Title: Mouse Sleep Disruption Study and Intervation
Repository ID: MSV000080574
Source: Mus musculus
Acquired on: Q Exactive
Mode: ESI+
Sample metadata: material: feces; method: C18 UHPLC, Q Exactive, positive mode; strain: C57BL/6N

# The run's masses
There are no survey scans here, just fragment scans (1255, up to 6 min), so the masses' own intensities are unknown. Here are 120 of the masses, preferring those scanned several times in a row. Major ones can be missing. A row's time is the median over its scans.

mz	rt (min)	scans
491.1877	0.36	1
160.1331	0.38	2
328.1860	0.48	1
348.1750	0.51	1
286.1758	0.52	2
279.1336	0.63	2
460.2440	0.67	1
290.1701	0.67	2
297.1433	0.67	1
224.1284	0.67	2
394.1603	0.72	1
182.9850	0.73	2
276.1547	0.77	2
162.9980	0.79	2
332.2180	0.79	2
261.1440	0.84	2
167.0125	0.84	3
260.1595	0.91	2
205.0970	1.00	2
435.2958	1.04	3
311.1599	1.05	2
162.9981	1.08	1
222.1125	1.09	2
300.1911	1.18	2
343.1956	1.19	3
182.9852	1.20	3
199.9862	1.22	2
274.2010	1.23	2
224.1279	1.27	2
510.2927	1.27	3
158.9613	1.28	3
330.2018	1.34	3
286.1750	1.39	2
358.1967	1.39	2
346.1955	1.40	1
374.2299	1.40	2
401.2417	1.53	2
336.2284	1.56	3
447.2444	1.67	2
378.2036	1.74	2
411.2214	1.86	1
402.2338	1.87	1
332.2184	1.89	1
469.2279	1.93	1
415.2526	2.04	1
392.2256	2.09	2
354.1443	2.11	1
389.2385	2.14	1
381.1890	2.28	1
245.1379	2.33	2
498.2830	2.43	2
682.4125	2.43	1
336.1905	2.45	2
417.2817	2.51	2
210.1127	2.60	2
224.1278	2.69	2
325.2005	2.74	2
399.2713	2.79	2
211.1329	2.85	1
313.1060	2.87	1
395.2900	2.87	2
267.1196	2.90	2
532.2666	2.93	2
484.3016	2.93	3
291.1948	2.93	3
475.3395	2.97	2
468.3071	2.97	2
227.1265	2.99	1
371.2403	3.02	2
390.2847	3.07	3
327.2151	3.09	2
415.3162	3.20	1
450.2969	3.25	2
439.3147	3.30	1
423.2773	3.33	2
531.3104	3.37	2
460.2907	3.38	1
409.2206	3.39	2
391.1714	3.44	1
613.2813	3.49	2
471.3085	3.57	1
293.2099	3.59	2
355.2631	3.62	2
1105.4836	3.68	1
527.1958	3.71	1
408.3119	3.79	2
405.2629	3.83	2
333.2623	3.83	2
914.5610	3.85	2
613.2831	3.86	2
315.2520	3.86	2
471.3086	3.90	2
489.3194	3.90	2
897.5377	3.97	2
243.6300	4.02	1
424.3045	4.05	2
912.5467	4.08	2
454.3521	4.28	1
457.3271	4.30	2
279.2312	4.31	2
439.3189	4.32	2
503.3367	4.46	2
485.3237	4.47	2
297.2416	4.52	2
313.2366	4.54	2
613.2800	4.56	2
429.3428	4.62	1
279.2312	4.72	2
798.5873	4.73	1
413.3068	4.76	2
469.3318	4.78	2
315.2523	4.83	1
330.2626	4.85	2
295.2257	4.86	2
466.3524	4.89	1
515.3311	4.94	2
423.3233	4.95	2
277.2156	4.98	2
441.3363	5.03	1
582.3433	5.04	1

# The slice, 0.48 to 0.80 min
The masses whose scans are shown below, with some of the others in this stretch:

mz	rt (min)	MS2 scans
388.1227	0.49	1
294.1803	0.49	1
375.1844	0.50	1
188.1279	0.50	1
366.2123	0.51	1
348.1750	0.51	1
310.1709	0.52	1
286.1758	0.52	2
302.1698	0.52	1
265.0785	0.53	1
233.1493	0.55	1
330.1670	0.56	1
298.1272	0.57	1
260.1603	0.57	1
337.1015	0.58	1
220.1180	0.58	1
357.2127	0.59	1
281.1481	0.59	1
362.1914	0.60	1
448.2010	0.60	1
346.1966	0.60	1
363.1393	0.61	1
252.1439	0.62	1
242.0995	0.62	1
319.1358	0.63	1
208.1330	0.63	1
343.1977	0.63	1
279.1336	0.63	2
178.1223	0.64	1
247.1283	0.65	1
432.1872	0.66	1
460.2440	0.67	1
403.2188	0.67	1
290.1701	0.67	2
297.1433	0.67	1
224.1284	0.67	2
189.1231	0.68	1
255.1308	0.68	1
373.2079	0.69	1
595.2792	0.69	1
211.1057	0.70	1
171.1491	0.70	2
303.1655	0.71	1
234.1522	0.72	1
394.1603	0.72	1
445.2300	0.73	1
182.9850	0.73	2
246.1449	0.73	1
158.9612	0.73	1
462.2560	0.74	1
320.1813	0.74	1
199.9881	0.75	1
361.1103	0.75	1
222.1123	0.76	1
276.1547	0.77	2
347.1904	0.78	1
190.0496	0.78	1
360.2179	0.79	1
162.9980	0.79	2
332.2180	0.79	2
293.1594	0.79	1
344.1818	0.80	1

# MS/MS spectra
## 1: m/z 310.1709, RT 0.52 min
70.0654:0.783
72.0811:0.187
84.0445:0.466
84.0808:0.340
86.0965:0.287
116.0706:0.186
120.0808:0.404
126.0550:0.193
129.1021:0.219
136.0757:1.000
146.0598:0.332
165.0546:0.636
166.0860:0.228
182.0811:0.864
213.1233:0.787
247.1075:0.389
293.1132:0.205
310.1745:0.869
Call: Ion C13H25N3NaO4+, likely [M+Na]+ of C13H25N3O4; structure open.
Fragment ions: 310.1745 = C13H25N3NaO4+ (precursor) | 213.1233 = C10H17N2O3+ (C3H8NNaO lost) | 182.0811 = C9H12NO3+ | 166.0860 = C9H12NO2+ | 165.0546 = C9H9O3+ | 146.0598 = C9H8NO+ | 136.0757 = C8H10NO+ | 129.1021 = C6H13N2O+ (C7H12NNaO3 lost) | 126.0550 = C6H8NO2+ (C7H17N2NaO2 lost) | 120.0808 = C8H10N+ | 116.0706 = C5H10NO2+ (C8H15N2NaO2 lost) | 86.0965 = C5H12N+ | 84.0808 = C5H10N+ | 84.0445 = C4H6NO+ | 72.0811 = C4H10N+ | 70.0654 = C4H8N+

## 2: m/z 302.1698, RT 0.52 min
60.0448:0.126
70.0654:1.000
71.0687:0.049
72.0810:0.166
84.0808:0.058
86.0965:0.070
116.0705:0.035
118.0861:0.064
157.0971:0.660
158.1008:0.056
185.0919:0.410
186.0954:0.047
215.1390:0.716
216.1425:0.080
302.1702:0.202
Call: Likely Ser-Pro-Val, CC(C)C(NC(=O)C1CCCN1C(=O)C(N)CO)C(=O)O or a close isomer (C13H23N3O5, [M+H]+). Class: Carboxylic acids and derivatives.
Fragment ions: 302.1702 = C13H24N3O5+ (precursor) | 215.1390 = C10H19N2O3+ (C3H5NO2 lost) | 185.0919 = C8H13N2O3+ (C5H11NO2 lost) | 157.0971 = C7H13N2O2+ (C6H11NO3 lost) | 118.0861 = C5H12NO2+ (C8H12N2O3 lost) | 86.0965 = C5H12N+ | 84.0808 = C5H10N+ | 72.0810 = C4H10N+ | 70.0654 = C4H8N+ | 60.0448 = C2H6NO+

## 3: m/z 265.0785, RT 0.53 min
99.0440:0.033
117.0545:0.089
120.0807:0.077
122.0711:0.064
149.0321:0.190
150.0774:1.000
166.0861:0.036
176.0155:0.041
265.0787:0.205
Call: Likely Thymidine, Cc1cn(C2CC(O)C(CO)O2)c(=O)[nH]c1=O (C10H14N2O5, [M+Na]+).

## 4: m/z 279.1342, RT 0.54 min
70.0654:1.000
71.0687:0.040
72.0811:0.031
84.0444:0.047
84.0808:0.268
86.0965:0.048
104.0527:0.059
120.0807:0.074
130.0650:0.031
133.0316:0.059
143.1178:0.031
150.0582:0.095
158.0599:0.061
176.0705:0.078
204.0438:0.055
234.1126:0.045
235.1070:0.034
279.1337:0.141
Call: Tentatively prolyltyrosine, O=C(O)C(Cc1ccc(O)cc1)NC(=O)C1CCCN1 or a related isomer (C14H18N2O4, [M+H]+).
Fragment ions: 279.1337 = C14H19N2O4+ (precursor) | 234.1126 = C13H16NO3+ (CH3NO lost) | 176.0705 = C10H10NO2+ (C4H9NO2 lost) | 158.0599 = C10H8NO+ (C4H11NO3 lost) | 120.0807 = C8H10N+ (C6H9NO4 lost) | 86.0965 = C5H12N+ (C9H7NO4 lost) | 84.0808 = C5H10N+ (C9H9NO4 lost) | 84.0444 = C4H6NO+ (C10H13NO3 lost) | 70.0654 = C4H8N+

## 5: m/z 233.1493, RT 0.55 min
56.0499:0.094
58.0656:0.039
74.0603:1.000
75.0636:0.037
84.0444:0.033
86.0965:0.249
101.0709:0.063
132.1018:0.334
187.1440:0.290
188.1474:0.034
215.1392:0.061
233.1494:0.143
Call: Ion C10H21N2O4+, likely [M+H]+ of C10H20N2O4; structure open. Class: Carboxylic acids and derivatives.
Fragment ions: 233.1494 = C10H21N2O4+ (precursor) | 215.1392 = C10H19N2O3+ (H2O lost) | 187.1440 = C9H19N2O2+ (CH2O2 lost) | 132.1018 = C6H14NO2+ (C4H7NO2 lost) | 101.0709 = C4H9N2O+ (C6H12O3 lost) | 86.0965 = C5H12N+ (C5H9NO4 lost) | 74.0603 = C3H8NO+ (C7H13NO3 lost) | 56.0499 = C3H6N+ (C7H15NO4 lost)

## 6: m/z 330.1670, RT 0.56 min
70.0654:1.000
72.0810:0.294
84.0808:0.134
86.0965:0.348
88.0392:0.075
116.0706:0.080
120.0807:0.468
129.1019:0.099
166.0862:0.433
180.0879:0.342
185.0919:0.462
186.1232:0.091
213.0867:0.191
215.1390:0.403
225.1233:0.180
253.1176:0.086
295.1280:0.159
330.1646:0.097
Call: Ion C14H24N3O6+, likely [M+H]+ of C14H23N3O6; structure open.
Candidates for C14H23N3O6 [M+H]+, with the chance of each: Asp-Pro-Val, CC(C)C(NC(=O)C1CCCN1C(=O)C(N)CC(=O)O)C(=O)O (0.26) | Pro-Asp-Val, CC(C)C(NC(=O)C(CC(=O)O)NC(=O)C1CCCN1)C(=O)O (0.06) | none of these (0.68)
Fragment ions: 330.1646 = C14H24N3O6+ (precursor) | 295.1280 = C14H19N2O5+ (H2O + NH3 lost) | 253.1176 = C12H17N2O4+ (C2H7NO2 lost) | 225.1233 = C11H17N2O3+ (C3H7NO3 lost) | 215.1390 = C10H19N2O3+ (C4H5NO3 lost) | 213.0867 = C9H13N2O4+ (C5H11NO2 lost) | 186.1232 = C8H16N3O2+ (C6H8O4 lost) | 185.0919 = C8H13N2O3+ (C6H11NO3 lost) | 166.0862 = C9H12NO2+ (C5H12N2O4 lost) | 129.1019 = C6H13N2O+ | 120.0807 = C8H10N+ | 116.0706 = C5H10NO2+ | 88.0392 = C3H6NO2+ | 86.0965 = C5H12N+ | 84.0808 = C5H10N+ | 72.0810 = C4H10N+ | 70.0654 = C4H8N+

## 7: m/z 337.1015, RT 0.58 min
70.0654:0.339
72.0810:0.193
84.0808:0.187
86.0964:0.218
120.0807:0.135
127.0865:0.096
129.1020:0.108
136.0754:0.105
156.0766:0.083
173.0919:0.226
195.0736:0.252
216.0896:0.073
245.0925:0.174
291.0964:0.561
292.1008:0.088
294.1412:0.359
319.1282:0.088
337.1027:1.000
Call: Best ion formula, uncertain: C13H18N2NaO7+. This ion alone may not settle the call.
Fragment ions: 337.1027 = C13H18N2NaO7+ (precursor) | 291.0964 = C12H16N2NaO5+ (CH2O2 lost) | 245.0925 = C13H13N2O3+ | 216.0896 = C12H12N2O2+• | 195.0736 = C7H12N2NaO3+ (C6H6O4 lost) | 173.0919 = C7H13N2O3+ (C6H5NaO4 lost) | 136.0754 = C8H10NO+ | 129.1020 = C6H13N2O+ | 127.0865 = C6H11N2O+ | 120.0807 = C8H10N+ | 86.0964 = C5H12N+ | 84.0808 = C5H10N+ | 72.0810 = C4H10N+ | 70.0654 = C4H8N+

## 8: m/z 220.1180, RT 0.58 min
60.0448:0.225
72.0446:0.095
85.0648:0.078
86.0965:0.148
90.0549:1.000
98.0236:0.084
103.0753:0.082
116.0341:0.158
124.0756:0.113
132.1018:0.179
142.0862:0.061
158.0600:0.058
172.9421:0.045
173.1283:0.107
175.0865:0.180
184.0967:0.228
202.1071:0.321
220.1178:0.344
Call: Level 3: C9H17NO5 | [M+H]+ | pantothenic acid or isomer | CC(C)(CO)C(O)C(=O)NCCC(=O)O. (Organic oxygen compounds > Organooxygen compounds).
Fragment ions: 220.1178 = C9H18NO5+ (precursor) | 202.1071 = C9H16NO4+ (H2O lost) | 184.0967 = C9H14NO3+ (2 H2O lost) | 142.0862 = C7H12NO2+ (C2H6O3 lost) | 124.0756 = C7H10NO+ | 116.0341 = C4H6NO3+ (C5H12O2 lost) | 103.0753 = C5H11O2+ (C4H7NO3 lost) | 98.0236 = C4H4NO2+ | 90.0549 = C3H8NO2+ (C6H10O3 lost) | 86.0965 = C5H12N+ (C4H6O5 lost) | 85.0648 = C5H9O+ (C4H9NO4 lost) | 72.0446 = C3H6NO+ (C6H12O4 lost)

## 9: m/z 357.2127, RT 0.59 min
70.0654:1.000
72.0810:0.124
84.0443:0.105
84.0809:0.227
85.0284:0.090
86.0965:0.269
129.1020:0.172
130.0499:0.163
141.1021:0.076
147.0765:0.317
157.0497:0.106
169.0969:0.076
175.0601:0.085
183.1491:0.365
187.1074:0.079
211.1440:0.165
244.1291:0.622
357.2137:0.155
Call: Ion C16H29N4O5+, likely [M+H]+ of C16H28N4O5; structure open.
Candidates for C16H28N4O5 [M+H]+, with the chance of each: Leu-Pro-Gln, CC(C)CC(N)C(=O)N1CCCC1C(=O)NC(CCC(N)=O)C(=O)O (0.24) | Ile-Pro-Gln, CCC(C)C(N)C(=O)N1CCCC1C(=O)NC(CCC(N)=O)C(=O)O (0.15) | none of these (0.61)
Fragment ions: 357.2137 = C16H29N4O5+ (precursor) | 244.1291 = C10H18N3O4+ (C6H11NO lost) | 211.1440 = C11H19N2O2+ (C5H10N2O3 lost) | 187.1074 = C8H15N2O3+ (C8H14N2O2 lost) | 183.1491 = C10H19N2O+ (C6H10N2O4 lost) | 175.0601 = C7H11O5+ (C9H18N4 lost) | 169.0969 = C8H13N2O2+ (C8H16N2O3 lost) | 157.0497 = C7H9O4+ | 147.0765 = C5H11N2O3+ | 141.1021 = C7H13N2O+ | 130.0499 = C5H8NO3+ | 129.1020 = C6H13N2O+ | 86.0965 = C5H12N+ | 85.0284 = C4H5O2+ | 84.0809 = C5H10N+ | 84.0443 = C4H6NO+ | 72.0810 = C4H10N+ | 70.0654 = C4H8N+

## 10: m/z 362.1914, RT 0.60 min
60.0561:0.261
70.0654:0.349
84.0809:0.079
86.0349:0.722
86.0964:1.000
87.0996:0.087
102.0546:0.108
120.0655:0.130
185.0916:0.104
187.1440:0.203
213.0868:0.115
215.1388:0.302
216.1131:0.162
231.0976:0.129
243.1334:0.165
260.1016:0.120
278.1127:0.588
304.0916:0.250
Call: Ion C15H28N3O7+, likely [M+H]+ of C15H27N3O7; structure open.
Candidates for C15H27N3O7 [M+H]+, with the chance of each: Leu-Glu-Thr, CC(C)CC(N)C(=O)NC(CCC(=O)O)C(=O)NC(C(=O)O)C(C)O (0.09) | Ile-Glu-Thr, CCC(C)C(N)C(=O)NC(CCC(=O)O)C(=O)NC(C(=O)O)C(C)O (0.05) | Leu-Thr-Glu, CC(C)CC(N)C(=O)NC(C(=O)NC(CCC(=O)O)C(=O)O)C(C)O (0.04) | none of these (0.82)
Fragment ions: 278.1127 = C13H16N3O4+ | 260.1016 = C13H14N3O3+ | 243.1334 = C11H19N2O4+ (C4H9NO3 lost) | 231.0976 = C9H15N2O5+ (C6H13NO2 lost) | 216.1131 = C12H14N3O+ | 215.1388 = C10H19N2O3+ (C5H9NO4 lost) | 213.0868 = C9H13N2O4+ (C6H15NO3 lost) | 187.1440 = C9H19N2O2+ (C6H9NO5 lost) | 185.0916 = C8H13N2O3+ (C7H15NO4 lost) | 120.0655 = C4H10NO3+ | 102.0546 = C4H8NO2+ | 86.0964 = C5H12N+ | 84.0809 = C5H10N+ | 70.0654 = C4H8N+

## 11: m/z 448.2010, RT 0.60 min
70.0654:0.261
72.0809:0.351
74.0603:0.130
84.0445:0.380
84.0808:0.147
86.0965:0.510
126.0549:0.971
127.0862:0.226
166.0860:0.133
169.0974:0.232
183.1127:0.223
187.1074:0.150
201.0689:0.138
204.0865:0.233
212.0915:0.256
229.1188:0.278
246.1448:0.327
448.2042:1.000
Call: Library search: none. No confident formula. By mass alone: 86.0965 C5H12N+, 84.0808 C5H10N+, 84.0445 C4H6NO+, 74.0603 C3H8NO+, 72.0809 C4H10N+, 70.0654 C4H8N+. Possible markers: 86.0965 (leucine or isoleucine immonium), 84.0808 (lysine or pipecolate immonium), 84.0445 (glutamate or glutamine fragment).

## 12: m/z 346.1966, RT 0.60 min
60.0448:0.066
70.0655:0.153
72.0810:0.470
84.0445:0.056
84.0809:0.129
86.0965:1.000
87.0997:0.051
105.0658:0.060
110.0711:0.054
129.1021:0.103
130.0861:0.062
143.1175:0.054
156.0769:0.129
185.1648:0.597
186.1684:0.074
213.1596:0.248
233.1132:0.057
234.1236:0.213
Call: Ion C15H28N3O6+, likely [M+H]+ of C15H27N3O6; structure open. Class: Polypeptides.
Candidates for C15H27N3O6 [M+H]+, with the chance of each: Val-Leu-Asp, CC(C)CC(NC(=O)C(N)C(C)C)C(=O)NC(CC(=O)O)C(=O)O (0.11) | Val-Ile-Asp, CCC(C)C(NC(=O)C(N)C(C)C)C(=O)NC(CC(=O)O)C(=O)O (0.05) | Leu-Val-Asp, CC(C)CC(N)C(=O)NC(C(=O)NC(CC(=O)O)C(=O)O)C(C)C (0.03) | none of these (0.81)
Fragment ions: 234.1236 = C12H16N3O2+ | 233.1132 = C9H17N2O5+ (C6H11NO lost) | 213.1596 = C11H21N2O2+ (C4H7NO4 lost) | 185.1648 = C10H21N2O+ (C5H7NO5 lost) | 156.0769 = C6H10N3O2+ (C9H18O4 lost) | 143.1175 = C7H15N2O+ | 130.0861 = C6H12NO2+ | 129.1021 = C6H13N2O+ | 110.0711 = C5H8N3+ | 105.0658 = C3H9N2O2+ | 86.0965 = C5H12N+ | 84.0809 = C5H10N+ | 84.0445 = C4H6NO+ | 72.0810 = C4H10N+ | 70.0655 = C4H8N+ | 60.0448 = C2H6NO+

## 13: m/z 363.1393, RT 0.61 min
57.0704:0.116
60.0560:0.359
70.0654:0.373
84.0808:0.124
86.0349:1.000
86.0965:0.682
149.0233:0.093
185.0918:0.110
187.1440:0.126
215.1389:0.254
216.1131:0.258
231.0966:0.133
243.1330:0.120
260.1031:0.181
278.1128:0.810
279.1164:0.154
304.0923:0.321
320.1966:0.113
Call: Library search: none. No confident formula. Precursor loses C5H8O4 to 231.0966. By mass alone: 86.0965 C5H12N+, 84.0808 C5H10N+, 70.0654 C4H8N+, 57.0704 C4H9+. Possible markers: 86.0965 (leucine or isoleucine immonium), 70.0654 (proline immonium).

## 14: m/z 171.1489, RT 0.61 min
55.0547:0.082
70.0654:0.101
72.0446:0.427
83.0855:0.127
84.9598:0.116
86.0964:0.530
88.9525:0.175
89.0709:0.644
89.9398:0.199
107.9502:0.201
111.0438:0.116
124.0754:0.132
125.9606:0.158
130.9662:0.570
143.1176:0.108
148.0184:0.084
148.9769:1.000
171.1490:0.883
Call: Best ion formula, uncertain: C9H19N2O+.

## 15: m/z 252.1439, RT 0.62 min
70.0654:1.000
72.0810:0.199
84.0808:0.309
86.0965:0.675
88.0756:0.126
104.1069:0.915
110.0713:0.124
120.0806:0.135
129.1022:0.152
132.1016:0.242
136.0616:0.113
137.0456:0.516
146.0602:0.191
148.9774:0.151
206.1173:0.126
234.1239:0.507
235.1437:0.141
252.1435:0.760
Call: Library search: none. Formula candidates: C10H22NO6+ 0.21. Precursor loses C6H12O6 to 72.0810. By mass alone: 104.1069 C5H14NO+, 88.0756 C4H10NO+, 86.0965 C5H12N+, 84.0808 C5H10N+, 72.0810 C4H10N+, 70.0654 C4H8N+. Possible markers: 104.1069 (choline), 86.0965 (leucine or isoleucine immonium), 84.0808 (lysine or pipecolate immonium).

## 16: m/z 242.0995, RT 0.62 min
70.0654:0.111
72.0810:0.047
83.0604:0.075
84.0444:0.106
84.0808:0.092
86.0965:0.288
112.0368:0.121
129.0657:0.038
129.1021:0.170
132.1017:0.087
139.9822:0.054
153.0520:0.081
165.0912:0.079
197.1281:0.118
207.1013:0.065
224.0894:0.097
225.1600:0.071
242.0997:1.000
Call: Comes out with scan 8, and together they fit one molecule, C9H17NO5, as [M+H]+ there and [M+Na]+ here. Tentatively pantothenic acid, CC(C)(CO)C(O)C(=O)NCCC(=O)O (C9H17NO5, [M+Na]+).
Candidates for C9H17NO5 [M+Na]+, with the chance of each: pantothenic acid, CC(C)(CO)C(O)C(=O)NCCC(=O)O (0.69) | none of these (0.31)
Fragment ions: 242.0997 = C9H17NNaO5+ (precursor) | 224.0894 = C9H15NNaO4+ (H2O lost) | 153.0520 = C6H10NaO3+ (C3H7NO2 lost) | 132.1017 = C6H14NO2+ (C3H3NaO3 lost) | 112.0368 = C3H7NNaO2+ (C6H10O3 lost) | 86.0965 = C5H12N+ (C4H5NaO5 lost) | 84.0808 = C5H10N+ (C4H7NaO5 lost) | 84.0444 = C4H6NO+ (C5H11NaO4 lost) | 72.0810 = C4H10N+ (C5H7NaO5 lost) | 70.0654 = C4H8N+ (C5H9NaO5 lost)

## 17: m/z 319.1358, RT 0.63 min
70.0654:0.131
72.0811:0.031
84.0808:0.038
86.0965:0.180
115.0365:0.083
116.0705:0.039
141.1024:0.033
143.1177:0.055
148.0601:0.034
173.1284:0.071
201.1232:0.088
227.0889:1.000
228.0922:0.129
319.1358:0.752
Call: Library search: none. No confident formula. By mass alone: 86.0965 C5H12N+, 70.0654 C4H8N+. Possible markers: 86.0965 (leucine or isoleucine immonium).

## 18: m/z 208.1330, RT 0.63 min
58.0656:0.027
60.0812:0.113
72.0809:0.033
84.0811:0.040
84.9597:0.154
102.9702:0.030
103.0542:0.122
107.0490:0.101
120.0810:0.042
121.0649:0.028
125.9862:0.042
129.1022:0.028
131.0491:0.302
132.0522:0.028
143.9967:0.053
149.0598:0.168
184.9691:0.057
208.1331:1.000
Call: Likely Phenylalanine betaine, C[N+](C)(C)C(Cc1ccccc1)C(=O)[O-] (C12H18NO2, [M]+).
Candidates for C12H17NO2 [M]+, with the chance of each: Phenylalanine betaine, C[N+](C)(C)C(Cc1ccccc1)C(=O)[O-] (0.78) | none of these (0.22)
Fragment ions: 208.1331 = C12H18NO2+ (precursor) | 149.0598 = C9H9O2+ (C3H9N lost) | 131.0491 = C9H7O+ | 121.0649 = C8H9O+ (C4H9NO lost) | 120.0810 = C8H10N+ phenylalanine immonium | 107.0490 = C7H7O+ (C5H11NO lost) | 103.0542 = C8H7+ (C4H11NO2 lost) | 84.0811 = C5H10N+ (C7H8O2 lost) | 72.0809 = C4H10N+ (C8H8O2 lost) | 60.0812 = C3H10N+ protonated trimethylamine | 58.0656 = C3H8N+ (C9H10O2 lost)

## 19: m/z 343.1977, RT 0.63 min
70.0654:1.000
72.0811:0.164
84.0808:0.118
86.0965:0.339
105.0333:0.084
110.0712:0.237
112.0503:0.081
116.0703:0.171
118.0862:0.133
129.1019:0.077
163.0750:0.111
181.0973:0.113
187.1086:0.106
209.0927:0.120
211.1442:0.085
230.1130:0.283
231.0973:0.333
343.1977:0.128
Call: Tentatively Leu-Asn-Pro, CC(C)CC(N)C(=O)NC(CC(N)=O)C(=O)N1CCCC1C(=O)O or a related isomer (C15H26N4O5, [M+H]+).
Candidates for C15H26N4O5 [M+H]+, with the chance of each: Leu-Asn-Pro, CC(C)CC(N)C(=O)NC(CC(N)=O)C(=O)N1CCCC1C(=O)O (0.12) | Ile-Asn-Pro, CCC(C)C(N)C(=O)NC(CC(N)=O)C(=O)N1CCCC1C(=O)O (0.06) | none of these (0.82)
Fragment ions: 343.1977 = C15H27N4O5+ (precursor) | 231.0973 = C9H15N2O5+ (C6H12N2 lost) | 230.1130 = C9H16N3O4+ (C6H11NO lost) | 211.1442 = C11H19N2O2+ (C4H8N2O3 lost) | 209.0927 = C10H13N2O3+ (C5H14N2O2 lost) | 187.1086 = C8H15N2O3+ (C7H12N2O2 lost) | 181.0973 = C9H13N2O2+ (C6H14N2O3 lost) | 163.0750 = C10H11O2+ (C5H16N4O3 lost) | 129.1019 = C6H13N2O+ | 118.0862 = C5H12NO2+ | 116.0703 = C5H10NO2+ | 112.0503 = C4H6N3O+ | 110.0712 = C5H8N3+ | 105.0333 = C7H5O+ | 86.0965 = C5H12N+ | 84.0808 = C5H10N+ | 72.0811 = C4H10N+ | 70.0654 = C4H8N+

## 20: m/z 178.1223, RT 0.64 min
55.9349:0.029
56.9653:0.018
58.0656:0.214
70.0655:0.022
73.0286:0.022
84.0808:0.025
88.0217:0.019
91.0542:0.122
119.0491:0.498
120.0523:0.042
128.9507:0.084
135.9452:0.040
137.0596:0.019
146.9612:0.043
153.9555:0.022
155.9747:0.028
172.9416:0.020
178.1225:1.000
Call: Likely trimethyl(phenacyl)azanium, C[N+](C)(C)CC(=O)c1ccccc1 (C11H16NO, [M]+).
Candidates for C11H16NO [M]+, with the chance of each: trimethyl(phenacyl)azanium, C[N+](C)(C)CC(=O)c1ccccc1 (0.75) | none of these (0.25)
Fragment ions: 178.1225 = C11H16NO+ (precursor) | 119.0491 = C8H7O+ (*CC(=O)c1ccccc1) | 91.0542 = C7H7+ (C4H9NO lost) | 84.0808 = C5H10N+ (C6H6O lost) | 70.0655 = C4H8N+ (C7H8O lost) | 58.0656 = C3H8N+ dimethyliminium

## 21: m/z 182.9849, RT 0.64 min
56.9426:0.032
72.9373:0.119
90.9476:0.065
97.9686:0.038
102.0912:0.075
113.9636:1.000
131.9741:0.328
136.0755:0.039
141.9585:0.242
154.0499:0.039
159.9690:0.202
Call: Likely inorganic or metal-containing ion.

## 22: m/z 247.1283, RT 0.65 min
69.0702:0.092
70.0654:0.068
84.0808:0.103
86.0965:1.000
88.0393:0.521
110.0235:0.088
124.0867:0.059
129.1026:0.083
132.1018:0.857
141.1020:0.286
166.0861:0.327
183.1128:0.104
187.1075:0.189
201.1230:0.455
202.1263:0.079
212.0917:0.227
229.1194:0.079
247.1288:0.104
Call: Neutral formula C10H18N2O5 ([M+H]+); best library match aspartylleucine, SMILES CC(C)CC(NC(=O)C(N)CC(=O)O)C(=O)O. No standard was run, so an isomer is possible.
Fragment ions: 247.1288 = C10H19N2O5+ (precursor) | 229.1194 = C10H17N2O4+ (H2O lost) | 212.0917 = C10H14NO4+ (H2O + NH3 lost) | 201.1230 = C9H17N2O3+ (CH2O2 lost) | 187.1075 = C8H15N2O3+ (C2H4O2 lost) | 183.1128 = C9H15N2O2+ (CH2O2 + H2O lost) | 166.0861 = C9H12NO2+ | 141.1020 = C7H13N2O+ (C3H6O4 lost) | 132.1018 = C6H14NO2+ (C4H5NO3 lost) | 129.1026 = C6H13N2O+ (C4H6O4 lost) | 110.0235 = C5H4NO2+ | 88.0393 = C3H6NO2+ (C7H13NO3 lost) | 86.0965 = C5H12N+ (C5H7NO5 lost) | 84.0808 = C5H10N+ (C5H9NO5 lost) | 70.0654 = C4H8N+ (C6H11NO5 lost) | 69.0702 = C5H9+ (C5H10N2O5 lost)

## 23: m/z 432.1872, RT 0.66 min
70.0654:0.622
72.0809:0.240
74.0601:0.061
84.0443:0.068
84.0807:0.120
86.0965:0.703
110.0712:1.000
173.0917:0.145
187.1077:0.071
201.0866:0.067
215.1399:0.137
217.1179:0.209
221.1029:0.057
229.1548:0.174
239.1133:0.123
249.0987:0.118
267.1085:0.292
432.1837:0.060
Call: Likely NC(Cc1cnc[nH]1)C(=O)NC(CCC(=O)O)C(=O)NC(Cc1ccccc1)C(=O)O or a close isomer (C20H25N5O6, [M+H]+). Class: Polypeptides.
Fragment ions: 432.1837 = C20H26N5O6+ (precursor) | 267.1085 = C11H15N4O4+ (C9H11NO2 lost) | 249.0987 = C11H13N4O3+ (C9H13NO3 lost) | 239.1133 = C10H15N4O3+ (C10H11NO3 lost) | 229.1548 = C11H21N2O3+ | 217.1179 = C9H17N2O4+ | 215.1399 = C10H19N2O3+ | 201.0866 = C8H13N2O4+ | 187.1077 = C8H15N2O3+ | 173.0917 = C7H13N2O3+ | 110.0712 = C5H8N3+ | 86.0965 = C5H12N+ | 84.0807 = C5H10N+ | 84.0443 = C4H6NO+ | 74.0601 = C3H8NO+ | 72.0809 = C4H10N+ | 70.0654 = C4H8N+

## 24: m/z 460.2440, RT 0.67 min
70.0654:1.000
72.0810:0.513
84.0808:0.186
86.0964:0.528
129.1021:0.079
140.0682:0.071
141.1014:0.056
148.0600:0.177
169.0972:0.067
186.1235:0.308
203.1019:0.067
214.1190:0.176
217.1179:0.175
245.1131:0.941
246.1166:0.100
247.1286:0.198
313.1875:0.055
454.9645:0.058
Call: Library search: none. Formula candidates: C24H34N3O6+ 0.23. By mass alone: 86.0964 C5H12N+, 84.0808 C5H10N+, 72.0810 C4H10N+, 70.0654 C4H8N+. Possible markers: 86.0964 (leucine or isoleucine immonium), 84.0808 (lysine or pipecolate immonium), 70.0654 (proline immonium).

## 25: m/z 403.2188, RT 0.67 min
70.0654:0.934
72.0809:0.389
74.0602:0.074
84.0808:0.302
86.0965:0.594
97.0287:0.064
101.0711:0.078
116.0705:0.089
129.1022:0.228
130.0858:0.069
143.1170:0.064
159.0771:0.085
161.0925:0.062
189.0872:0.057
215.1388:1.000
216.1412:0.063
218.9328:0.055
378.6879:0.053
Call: Best ion formula, uncertain: C17H31N4O7+. This ion alone may not settle the call.
Fragment ions: 215.1388 = C10H19N2O3+ (C7H12N2O4 lost) | 189.0872 = C7H13N2O4+ | 161.0925 = C6H13N2O3+ | 159.0771 = C6H11N2O3+ | 143.1170 = C7H15N2O+ | 130.0858 = C6H12NO2+ | 129.1022 = C6H13N2O+ | 116.0705 = C5H10NO2+ | 101.0711 = C4H9N2O+ | 97.0287 = C5H5O2+ | 86.0965 = C5H12N+ | 84.0808 = C5H10N+ | 74.0602 = C3H8NO+ | 72.0809 = C4H10N+ | 70.0654 = C4H8N+

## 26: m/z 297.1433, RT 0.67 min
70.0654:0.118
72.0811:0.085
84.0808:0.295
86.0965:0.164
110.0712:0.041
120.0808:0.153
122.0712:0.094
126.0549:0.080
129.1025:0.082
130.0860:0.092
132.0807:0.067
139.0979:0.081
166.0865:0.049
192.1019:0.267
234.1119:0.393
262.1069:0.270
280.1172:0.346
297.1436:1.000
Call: Best ion formula, uncertain: C14H21N2O5+.
Fragment ions: 297.1436 = C14H21N2O5+ (precursor) | 280.1172 = C14H18NO5+ (NH3 lost) | 262.1069 = C14H16NO4+ (H2O + NH3 lost) | 234.1119 = C13H16NO3+ (CH5NO2 lost) | 192.1019 = C11H14NO2+ (C3H7NO3 lost) | 166.0865 = C9H12NO2+ (C5H9NO3 lost) | 132.0807 = C9H10N+ (C5H11NO5 lost) | 130.0860 = C6H12NO2+ (C8H9NO3 lost) | 129.1025 = C6H13N2O+ (C8H8O4 lost) | 126.0549 = C6H8NO2+ (C8H13NO3 lost) | 120.0808 = C8H10N+ (C6H11NO5 lost) | 86.0965 = C5H12N+ | 84.0808 = C5H10N+ | 72.0811 = C4H10N+ | 70.0654 = C4H8N+

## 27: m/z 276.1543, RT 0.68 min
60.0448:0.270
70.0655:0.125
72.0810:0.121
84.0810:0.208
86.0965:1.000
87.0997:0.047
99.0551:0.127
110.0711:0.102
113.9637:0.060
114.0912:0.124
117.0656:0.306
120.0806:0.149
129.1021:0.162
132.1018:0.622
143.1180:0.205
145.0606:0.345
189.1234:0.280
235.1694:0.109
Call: Ion C11H22N3O5+, likely [M+H]+ of C11H21N3O5; structure open. Class: Carboxylic acids and derivatives.
Candidates for C11H21N3O5 [M+H]+, with the chance of each: Ser-Gly-Leu, CC(C)CC(NC(=O)CNC(=O)C(N)CO)C(=O)O (0.45) | Ser-Gly-Ile, CCC(C)C(NC(=O)CNC(=O)C(N)CO)C(=O)O (0.05) | none of these (0.50)
Fragment ions: 189.1234 = C8H17N2O3+ (C3H5NO2 lost) | 145.0606 = C5H9N2O3+ (C6H13NO2 lost) | 143.1180 = C7H15N2O+ (C4H7NO4 lost) | 132.1018 = C6H14NO2+ (C5H8N2O3 lost) | 129.1021 = C6H13N2O+ (C5H9NO4 lost) | 120.0806 = C8H10N+ | 117.0656 = C4H9N2O2+ (C7H13NO3 lost) | 114.0912 = C6H12NO+ (C5H10N2O4 lost) | 110.0711 = C5H8N3+ (C6H14O5 lost) | 99.0551 = C4H7N2O+ (C7H15NO4 lost) | 86.0965 = C5H12N+ (C6H10N2O5 lost) | 84.0810 = C5H10N+ (C6H12N2O5 lost) | 72.0810 = C4H10N+ | 70.0655 = C4H8N+ | 60.0448 = C2H6NO+

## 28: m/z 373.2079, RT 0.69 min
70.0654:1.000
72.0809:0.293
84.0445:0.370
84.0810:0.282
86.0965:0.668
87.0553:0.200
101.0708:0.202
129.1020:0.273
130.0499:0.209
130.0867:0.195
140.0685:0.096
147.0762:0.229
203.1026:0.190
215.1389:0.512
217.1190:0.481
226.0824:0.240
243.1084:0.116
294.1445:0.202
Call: Ion C16H29N4O6+, likely [M+H]+ of C16H28N4O6; structure open.
Fragment ions: 294.1445 = C14H20N3O4+ | 243.1084 = C9H15N4O4+ (C7H14O2 lost) | 226.0824 = C9H12N3O4+ (C7H17NO2 lost) | 217.1190 = C9H17N2O4+ (C7H12N2O2 lost) | 215.1389 = C10H19N2O3+ (C6H10N2O3 lost) | 203.1026 = C8H15N2O4+ (C8H14N2O2 lost) | 147.0762 = C5H11N2O3+ | 130.0867 = C6H12NO2+ | 130.0499 = C5H8NO3+ | 129.1020 = C6H13N2O+ | 101.0708 = C4H9N2O+ | 87.0553 = C3H7N2O+ | 86.0965 = C5H12N+ | 84.0810 = C5H10N+ | 84.0445 = C4H6NO+ | 72.0809 = C4H10N+ | 70.0654 = C4H8N+

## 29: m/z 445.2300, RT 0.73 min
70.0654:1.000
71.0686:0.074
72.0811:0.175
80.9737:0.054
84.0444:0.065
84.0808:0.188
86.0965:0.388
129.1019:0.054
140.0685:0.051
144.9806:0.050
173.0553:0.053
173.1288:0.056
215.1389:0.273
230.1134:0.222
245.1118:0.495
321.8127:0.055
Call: Ion C19H33N4O8+, likely [M+H]+ of C19H32N4O8; structure open. Class: Polypeptides.
Fragment ions: 245.1118 = C10H17N2O5+ | 230.1134 = C9H16N3O4+ | 215.1389 = C10H19N2O3+ | 173.1288 = C8H17N2O2+ | 173.0553 = C6H9N2O4+ | 129.1019 = C6H13N2O+ | 86.0965 = C5H12N+ | 84.0808 = C5H10N+ | 84.0444 = C4H6NO+ | 72.0811 = C4H10N+ | 70.0654 = C4H8N+

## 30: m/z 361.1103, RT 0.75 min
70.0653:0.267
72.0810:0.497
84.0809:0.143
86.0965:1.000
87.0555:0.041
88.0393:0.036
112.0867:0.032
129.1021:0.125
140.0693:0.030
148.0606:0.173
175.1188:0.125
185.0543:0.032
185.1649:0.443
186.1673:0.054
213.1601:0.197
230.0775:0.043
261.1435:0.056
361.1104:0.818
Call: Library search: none. No confident formula. By mass alone: 86.0965 C5H12N+, 84.0809 C5H10N+, 72.0810 C4H10N+, 70.0653 C4H8N+. Possible markers: 86.0965 (leucine or isoleucine immonium), 70.0653 (proline immonium).

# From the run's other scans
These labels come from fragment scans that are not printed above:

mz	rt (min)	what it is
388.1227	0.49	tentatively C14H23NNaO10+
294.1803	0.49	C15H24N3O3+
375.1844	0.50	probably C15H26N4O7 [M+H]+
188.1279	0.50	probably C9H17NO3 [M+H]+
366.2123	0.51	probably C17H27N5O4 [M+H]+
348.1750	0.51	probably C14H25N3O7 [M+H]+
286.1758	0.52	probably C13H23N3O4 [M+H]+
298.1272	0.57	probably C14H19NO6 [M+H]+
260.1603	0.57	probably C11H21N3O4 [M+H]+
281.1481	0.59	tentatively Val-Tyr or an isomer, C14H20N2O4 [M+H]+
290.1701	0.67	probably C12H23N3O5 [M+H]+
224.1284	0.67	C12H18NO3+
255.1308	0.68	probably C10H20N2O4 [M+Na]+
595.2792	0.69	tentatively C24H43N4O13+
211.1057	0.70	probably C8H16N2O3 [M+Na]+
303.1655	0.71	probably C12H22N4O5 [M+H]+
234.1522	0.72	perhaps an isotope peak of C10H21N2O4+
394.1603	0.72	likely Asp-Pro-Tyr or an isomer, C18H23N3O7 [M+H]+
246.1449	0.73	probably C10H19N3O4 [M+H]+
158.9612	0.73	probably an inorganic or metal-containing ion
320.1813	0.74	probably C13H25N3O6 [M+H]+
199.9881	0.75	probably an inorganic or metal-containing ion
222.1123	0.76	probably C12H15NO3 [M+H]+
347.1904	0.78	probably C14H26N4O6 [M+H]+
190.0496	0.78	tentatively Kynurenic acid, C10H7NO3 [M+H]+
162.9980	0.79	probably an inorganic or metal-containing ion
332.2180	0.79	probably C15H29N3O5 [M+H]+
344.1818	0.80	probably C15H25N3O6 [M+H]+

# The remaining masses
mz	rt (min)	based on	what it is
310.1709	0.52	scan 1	probably C13H25N3O4 [M+Na]+
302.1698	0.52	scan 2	likely Ser-Pro-Val or an isomer, C13H23N3O5 [M+H]+
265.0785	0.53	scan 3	likely Thymidine, C10H14N2O5 [M+Na]+
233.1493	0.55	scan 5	probably C10H20N2O4 [M+H]+
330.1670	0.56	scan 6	probably C14H23N3O6 [M+H]+
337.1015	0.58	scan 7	tentatively C13H18N2NaO7+
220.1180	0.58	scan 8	tentatively pantothenic acid or an isomer, C9H17NO5 [M+H]+
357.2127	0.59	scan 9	probably C16H28N4O5 [M+H]+
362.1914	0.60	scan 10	probably C15H27N3O7 [M+H]+
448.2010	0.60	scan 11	unknown
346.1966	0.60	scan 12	probably C15H27N3O6 [M+H]+
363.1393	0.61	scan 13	unknown
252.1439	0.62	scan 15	unknown
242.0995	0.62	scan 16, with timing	probably [M+Na]+ of the molecule that gives 220.1180 (tentatively pantothenic acid or an isomer)
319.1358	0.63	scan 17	unknown
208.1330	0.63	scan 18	likely Phenylalanine betaine, C12H18NO2 [M]+
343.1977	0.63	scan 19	tentatively Leu-Asn-Pro or an isomer, C15H26N4O5 [M+H]+
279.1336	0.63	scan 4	tentatively prolyltyrosine or an isomer, C14H18N2O4 [M+H]+
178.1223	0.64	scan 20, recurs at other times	likely trimethyl(phenacyl)azanium, C11H16NO [M]+ (perhaps background, or a peak's tail)
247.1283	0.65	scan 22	putatively aspartylleucine or an isomer, C10H18N2O5 [M+H]+
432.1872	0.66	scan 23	likely NC(Cc1cnc[nH]1)C(=O)NC(CCC(=O)O)C(=O)NC(Cc1ccccc1)C(=O)O or an isomer, C20H25N5O6 [M+H]+
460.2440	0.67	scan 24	unknown
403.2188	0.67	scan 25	tentatively C17H31N4O7+
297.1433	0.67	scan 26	tentatively C14H21N2O5+
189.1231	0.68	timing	probably [M+H]+ of the molecule that gives 211.1057 (C8H16N2O3)
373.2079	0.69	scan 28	probably C16H28N4O6 [M+H]+
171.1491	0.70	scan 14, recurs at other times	tentatively C9H19N2O+ (perhaps background, or a peak's tail)
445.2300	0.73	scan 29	probably C19H32N4O8 [M+H]+
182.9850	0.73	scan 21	probably an inorganic or metal-containing ion
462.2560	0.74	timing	probably [M+NH4]+ of the molecule that gives 445.2300 (C19H32N4O8)
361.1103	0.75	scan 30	unknown
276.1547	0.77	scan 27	probably C11H21N3O5 [M+H]+
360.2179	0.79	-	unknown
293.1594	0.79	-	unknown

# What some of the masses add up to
- At 0.58 min, 2 masses probably come from one molecule, tentatively pantothenic acid or an isomer (C9H17NO5): 220.1180 [M+H]+ and 242.0995 [M+Na]+.
- At 0.70 min, 2 masses probably come from one molecule, C8H16N2O3: 211.1057 [M+Na]+ and 189.1231 [M+H]+.
- At 0.73 min, 2 masses probably come from one molecule, C19H32N4O8: 445.2300 [M+H]+ and 462.2560 [M+NH4]+.